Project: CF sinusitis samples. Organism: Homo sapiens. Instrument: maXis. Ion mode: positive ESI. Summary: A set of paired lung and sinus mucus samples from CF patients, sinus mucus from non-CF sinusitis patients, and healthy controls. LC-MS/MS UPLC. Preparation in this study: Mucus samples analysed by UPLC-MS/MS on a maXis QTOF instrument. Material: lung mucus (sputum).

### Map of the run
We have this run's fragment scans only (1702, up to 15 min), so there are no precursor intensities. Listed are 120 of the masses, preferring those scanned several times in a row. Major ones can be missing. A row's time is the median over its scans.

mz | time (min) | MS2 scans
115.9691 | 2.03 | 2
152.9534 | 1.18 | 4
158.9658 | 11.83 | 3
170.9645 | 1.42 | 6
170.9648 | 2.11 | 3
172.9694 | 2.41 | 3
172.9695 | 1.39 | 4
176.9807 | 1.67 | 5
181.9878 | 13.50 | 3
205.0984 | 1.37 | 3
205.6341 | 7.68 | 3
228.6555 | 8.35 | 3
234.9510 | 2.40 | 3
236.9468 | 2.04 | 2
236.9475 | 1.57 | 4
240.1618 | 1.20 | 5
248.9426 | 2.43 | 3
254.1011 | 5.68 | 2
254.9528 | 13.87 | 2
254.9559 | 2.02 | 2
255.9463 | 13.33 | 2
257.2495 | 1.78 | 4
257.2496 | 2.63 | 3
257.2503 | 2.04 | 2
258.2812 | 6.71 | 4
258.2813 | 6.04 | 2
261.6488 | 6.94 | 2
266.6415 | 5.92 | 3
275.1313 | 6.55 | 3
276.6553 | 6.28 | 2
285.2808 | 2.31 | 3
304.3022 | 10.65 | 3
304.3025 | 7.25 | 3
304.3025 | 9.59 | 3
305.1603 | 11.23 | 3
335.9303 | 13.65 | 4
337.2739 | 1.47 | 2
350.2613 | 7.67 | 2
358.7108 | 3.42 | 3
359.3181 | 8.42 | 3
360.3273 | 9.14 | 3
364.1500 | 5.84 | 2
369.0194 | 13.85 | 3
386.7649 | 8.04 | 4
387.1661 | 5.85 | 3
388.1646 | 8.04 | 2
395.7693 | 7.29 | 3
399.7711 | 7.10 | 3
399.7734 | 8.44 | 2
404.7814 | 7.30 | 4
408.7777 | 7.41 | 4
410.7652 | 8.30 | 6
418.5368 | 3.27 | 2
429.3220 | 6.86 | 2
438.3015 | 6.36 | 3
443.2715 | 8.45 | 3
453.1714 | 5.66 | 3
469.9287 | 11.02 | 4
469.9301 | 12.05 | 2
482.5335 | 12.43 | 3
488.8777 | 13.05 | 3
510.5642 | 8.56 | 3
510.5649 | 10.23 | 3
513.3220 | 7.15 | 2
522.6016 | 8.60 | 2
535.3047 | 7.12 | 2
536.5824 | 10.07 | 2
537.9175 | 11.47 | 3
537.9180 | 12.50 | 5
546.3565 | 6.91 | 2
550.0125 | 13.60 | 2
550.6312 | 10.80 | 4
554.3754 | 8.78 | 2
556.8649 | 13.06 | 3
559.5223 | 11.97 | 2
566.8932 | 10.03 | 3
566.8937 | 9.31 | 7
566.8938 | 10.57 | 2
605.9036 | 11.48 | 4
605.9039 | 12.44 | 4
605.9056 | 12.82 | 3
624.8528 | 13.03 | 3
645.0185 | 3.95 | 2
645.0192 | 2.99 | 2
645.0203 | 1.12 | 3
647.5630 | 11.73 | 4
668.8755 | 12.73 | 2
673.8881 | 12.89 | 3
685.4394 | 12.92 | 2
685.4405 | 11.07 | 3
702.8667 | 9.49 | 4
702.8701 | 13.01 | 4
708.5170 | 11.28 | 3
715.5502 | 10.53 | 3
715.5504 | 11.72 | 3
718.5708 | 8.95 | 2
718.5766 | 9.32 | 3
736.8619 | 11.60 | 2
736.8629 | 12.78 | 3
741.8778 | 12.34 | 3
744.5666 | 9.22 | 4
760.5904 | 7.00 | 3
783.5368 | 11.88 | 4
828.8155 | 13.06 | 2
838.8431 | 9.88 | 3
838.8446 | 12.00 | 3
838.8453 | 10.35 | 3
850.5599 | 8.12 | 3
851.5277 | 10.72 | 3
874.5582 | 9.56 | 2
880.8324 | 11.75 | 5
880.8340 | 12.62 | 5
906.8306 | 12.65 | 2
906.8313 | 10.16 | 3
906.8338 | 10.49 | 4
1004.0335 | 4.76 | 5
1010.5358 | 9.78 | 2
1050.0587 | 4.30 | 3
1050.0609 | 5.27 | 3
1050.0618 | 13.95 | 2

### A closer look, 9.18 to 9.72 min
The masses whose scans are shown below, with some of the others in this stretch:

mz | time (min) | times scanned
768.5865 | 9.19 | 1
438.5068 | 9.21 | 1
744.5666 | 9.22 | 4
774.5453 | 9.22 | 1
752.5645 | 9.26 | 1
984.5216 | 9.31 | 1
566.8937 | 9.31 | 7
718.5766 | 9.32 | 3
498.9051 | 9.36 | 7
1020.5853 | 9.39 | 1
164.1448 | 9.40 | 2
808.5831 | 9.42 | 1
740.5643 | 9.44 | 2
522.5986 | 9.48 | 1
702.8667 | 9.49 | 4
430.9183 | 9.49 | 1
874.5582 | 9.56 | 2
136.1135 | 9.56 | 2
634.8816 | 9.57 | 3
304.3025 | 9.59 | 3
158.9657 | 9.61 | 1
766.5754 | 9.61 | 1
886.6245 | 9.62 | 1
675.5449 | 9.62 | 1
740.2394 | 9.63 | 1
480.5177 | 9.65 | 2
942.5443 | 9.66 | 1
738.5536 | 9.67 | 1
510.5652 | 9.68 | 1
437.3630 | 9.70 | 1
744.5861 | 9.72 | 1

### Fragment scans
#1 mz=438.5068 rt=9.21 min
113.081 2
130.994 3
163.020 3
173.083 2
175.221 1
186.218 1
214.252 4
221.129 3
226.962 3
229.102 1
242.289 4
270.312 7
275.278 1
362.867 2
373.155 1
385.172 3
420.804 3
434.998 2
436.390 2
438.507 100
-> Tentative composition C30H64N+. This scan alone may not settle the call.

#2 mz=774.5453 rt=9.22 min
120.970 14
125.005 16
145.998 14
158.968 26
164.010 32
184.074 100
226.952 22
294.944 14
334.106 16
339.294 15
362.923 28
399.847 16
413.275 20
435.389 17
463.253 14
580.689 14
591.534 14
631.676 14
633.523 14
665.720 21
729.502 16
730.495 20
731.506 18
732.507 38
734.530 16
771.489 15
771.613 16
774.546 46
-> The ion is C43H78NNaO7P+. Another ion of the same compound would help confirm this. (p = 0.95).
Annotated peaks:
120.970 C2H2O4P+
145.998 C2H6NNaO3P+
339.294 C24H37N+•
435.389 C31H49N+•
591.534 C36H72NaO4+ loss of C7H6NO3P
633.523 C41H70NaO3+ loss of C2H8NO4P
730.495 C41H72NaO7P+•
731.506 C41H73NaO7P+ loss of C2H5N
732.507 C41H74NaO7P+•
734.530 C43H75O7P+•
774.546 C43H78NNaO7P+ (precursor)

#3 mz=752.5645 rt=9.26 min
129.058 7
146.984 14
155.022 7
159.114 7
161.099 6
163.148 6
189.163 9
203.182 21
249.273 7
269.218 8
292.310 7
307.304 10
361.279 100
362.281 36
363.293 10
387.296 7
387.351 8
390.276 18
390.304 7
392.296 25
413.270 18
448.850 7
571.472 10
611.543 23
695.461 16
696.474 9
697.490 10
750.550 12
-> The ion is C43H79NO7P+. (p = 1.00).
Annotated peaks:
146.984 C4H4O4P+
163.148 C12H19+
361.279 C26H35N+•
390.304 C24H40NO3+
571.472 C37H63O4+ loss of C6H16NO3P
611.543 C41H71O3+ loss of C2H8NO4P

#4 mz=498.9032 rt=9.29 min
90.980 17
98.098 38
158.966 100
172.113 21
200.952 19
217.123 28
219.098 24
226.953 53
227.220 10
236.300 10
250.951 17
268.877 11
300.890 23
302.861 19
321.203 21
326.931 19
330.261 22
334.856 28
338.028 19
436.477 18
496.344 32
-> Likely salt cluster ion. This scan alone may not settle the call. (p = 0.51)

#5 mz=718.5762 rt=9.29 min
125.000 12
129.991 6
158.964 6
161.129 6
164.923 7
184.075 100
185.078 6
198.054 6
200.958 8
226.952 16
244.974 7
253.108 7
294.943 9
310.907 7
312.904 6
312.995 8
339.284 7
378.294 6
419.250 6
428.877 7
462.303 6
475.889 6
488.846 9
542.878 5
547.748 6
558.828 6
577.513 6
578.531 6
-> ether phosphatidylcholine; PC O-32:1; C40H80NO7P; [M+H]+.
Annotated peaks:
125.000 C2H6O4P+
184.075 C5H15NO4P+
198.054 C5H13NO5P+
462.303 C23H45NO6P+
578.531 C33H73NO4P+ loss of C7H8O3

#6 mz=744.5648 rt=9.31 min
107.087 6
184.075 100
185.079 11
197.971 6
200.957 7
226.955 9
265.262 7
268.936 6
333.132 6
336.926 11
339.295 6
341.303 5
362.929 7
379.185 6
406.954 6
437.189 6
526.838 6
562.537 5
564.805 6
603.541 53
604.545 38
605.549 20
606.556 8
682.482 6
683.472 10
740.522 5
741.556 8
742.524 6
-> Mass differences fit C2H8NO4P to 603.541.

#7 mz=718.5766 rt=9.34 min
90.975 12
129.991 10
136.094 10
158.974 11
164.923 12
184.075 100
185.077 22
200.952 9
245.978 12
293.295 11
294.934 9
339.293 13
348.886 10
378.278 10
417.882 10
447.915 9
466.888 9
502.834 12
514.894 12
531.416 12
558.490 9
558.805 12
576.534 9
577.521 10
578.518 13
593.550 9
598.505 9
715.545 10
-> ether phosphatidylcholine; PC O-32:1; C40H80NO7P; [M+H]+. Sum composition; the individual chains are not resolved.
Annotated peaks:
184.075 C5H15NO4P+
339.293 C24H37N+•
378.278 C19H41NO4P+
577.521 C37H69O4+
578.518 C36H68NO4+

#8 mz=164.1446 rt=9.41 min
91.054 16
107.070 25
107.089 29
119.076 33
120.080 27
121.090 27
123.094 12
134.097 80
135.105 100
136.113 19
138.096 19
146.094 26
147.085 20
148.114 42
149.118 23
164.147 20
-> The ion is C11H18N+. This scan alone may not settle the call.

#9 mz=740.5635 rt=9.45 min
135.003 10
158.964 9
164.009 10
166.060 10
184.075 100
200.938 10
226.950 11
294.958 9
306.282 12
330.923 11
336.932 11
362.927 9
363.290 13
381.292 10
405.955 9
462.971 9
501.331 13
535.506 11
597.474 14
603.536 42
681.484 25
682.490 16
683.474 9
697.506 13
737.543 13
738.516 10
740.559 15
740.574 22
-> Probably PC O-34:4, C42H78NO7P, as [M+H]+. (p = 0.75).
Annotated peaks:
184.075 C5H15NO4P+
306.282 C20H36NO+
363.290 C23H39O3+
603.536 C39H71O4+ loss of C3H8NO3P
697.506 C39H72NO7P+•
740.559 C42H79NO7P+ (precursor)

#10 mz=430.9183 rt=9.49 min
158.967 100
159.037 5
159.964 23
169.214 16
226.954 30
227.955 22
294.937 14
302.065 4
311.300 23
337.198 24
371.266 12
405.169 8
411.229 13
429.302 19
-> Likely inorganic or metal-containing ion. This scan alone may not settle the call. (p = 0.77)

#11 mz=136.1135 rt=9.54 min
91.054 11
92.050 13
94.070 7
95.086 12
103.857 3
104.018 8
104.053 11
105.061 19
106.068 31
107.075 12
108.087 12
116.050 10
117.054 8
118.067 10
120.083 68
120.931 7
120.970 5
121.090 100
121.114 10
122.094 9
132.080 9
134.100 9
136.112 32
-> The ion is C9H14N+.

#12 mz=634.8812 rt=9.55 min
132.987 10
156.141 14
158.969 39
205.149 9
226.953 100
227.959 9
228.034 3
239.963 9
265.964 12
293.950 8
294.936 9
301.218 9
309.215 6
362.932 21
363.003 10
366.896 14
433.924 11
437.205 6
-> Likely salt cluster ion. (p = 0.80)

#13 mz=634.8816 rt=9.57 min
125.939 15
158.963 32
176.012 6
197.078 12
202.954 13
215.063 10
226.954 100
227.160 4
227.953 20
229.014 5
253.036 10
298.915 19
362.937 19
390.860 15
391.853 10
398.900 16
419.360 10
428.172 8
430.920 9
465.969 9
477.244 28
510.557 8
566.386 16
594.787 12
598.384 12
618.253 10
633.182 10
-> Likely inorganic or metal-containing ion. This scan alone may not settle the call. (p = 0.78)

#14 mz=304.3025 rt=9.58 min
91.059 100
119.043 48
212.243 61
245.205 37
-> Tentative composition C21H38N+. Much of the strong signal is not assigned to this ion.

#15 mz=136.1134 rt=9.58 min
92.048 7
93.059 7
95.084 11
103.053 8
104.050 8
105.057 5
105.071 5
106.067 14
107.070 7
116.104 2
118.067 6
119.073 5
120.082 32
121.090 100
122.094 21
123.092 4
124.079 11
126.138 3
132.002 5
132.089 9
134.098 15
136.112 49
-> The ion is C9H14N+. This scan alone may not settle the call. (p = 0.97).
Annotated peaks:
105.071 C8H9+ loss of CH5N
120.082 C8H10N+ loss of CH4
121.090 C8H11N+•
136.112 C9H14N+ (precursor)

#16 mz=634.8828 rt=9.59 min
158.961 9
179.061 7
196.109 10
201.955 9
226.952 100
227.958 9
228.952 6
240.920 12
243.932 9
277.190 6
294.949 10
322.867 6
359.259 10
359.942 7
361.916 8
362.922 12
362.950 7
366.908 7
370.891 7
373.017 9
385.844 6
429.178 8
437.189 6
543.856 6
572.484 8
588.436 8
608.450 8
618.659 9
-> Likely inorganic or metal-containing ion. (p = 0.65)

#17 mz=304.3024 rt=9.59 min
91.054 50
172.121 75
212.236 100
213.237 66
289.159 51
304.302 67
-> The ion is C21H38N+.

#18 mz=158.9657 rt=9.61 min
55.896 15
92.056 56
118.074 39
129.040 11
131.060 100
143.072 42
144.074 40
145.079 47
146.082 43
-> Unknown.

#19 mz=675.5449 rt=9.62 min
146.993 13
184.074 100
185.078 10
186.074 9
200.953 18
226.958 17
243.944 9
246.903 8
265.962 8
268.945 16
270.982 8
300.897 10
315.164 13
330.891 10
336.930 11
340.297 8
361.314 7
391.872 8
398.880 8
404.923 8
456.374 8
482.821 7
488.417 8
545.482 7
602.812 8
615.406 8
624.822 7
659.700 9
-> [M+H]+ of SM 32:1;O2, C37H75N2O6P (rule-based lipid annotation).
Annotated peaks:
184.074 C5H15NO4P+
361.314 C24H41O2+

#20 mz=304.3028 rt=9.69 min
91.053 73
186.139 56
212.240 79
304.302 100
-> Tentative composition C21H38N+. Much of the strong signal is not assigned to this ion.

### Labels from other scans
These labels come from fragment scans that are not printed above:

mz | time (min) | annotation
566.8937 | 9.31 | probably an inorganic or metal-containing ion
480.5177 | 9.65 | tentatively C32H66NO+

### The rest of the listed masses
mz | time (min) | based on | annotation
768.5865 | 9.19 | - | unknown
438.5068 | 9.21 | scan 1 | tentatively C30H64N+
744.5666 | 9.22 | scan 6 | unknown
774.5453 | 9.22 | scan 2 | probably C43H78NNaO7P+
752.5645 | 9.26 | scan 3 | C43H79NO7P+
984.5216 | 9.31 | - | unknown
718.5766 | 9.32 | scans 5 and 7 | PC O-32:1, C40H80NO7P [M+H]+
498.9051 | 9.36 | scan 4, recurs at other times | probably a salt cluster ion (perhaps background, or a peak's tail)
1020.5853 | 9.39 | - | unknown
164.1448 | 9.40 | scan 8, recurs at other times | probably C11H18N+ (perhaps background, or a peak's tail)
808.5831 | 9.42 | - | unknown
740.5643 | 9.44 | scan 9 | likely PC O-34:4, C42H78NO7P [M+H]+
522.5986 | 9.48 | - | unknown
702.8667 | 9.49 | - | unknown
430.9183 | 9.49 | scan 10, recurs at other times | probably an inorganic or metal-containing ion (perhaps background, or a peak's tail)
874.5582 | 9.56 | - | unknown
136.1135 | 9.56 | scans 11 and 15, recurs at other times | probably C9H14N+ (perhaps background, or a peak's tail)
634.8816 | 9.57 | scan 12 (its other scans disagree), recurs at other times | probably a salt cluster ion (perhaps background, or a peak's tail)
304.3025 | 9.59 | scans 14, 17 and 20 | tentatively C21H38N+ (the spectrum may be mixed)
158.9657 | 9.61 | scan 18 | unknown
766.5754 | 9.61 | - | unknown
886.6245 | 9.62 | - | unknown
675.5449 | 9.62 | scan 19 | SM 32:1;O2, C37H75N2O6P [M+H]+
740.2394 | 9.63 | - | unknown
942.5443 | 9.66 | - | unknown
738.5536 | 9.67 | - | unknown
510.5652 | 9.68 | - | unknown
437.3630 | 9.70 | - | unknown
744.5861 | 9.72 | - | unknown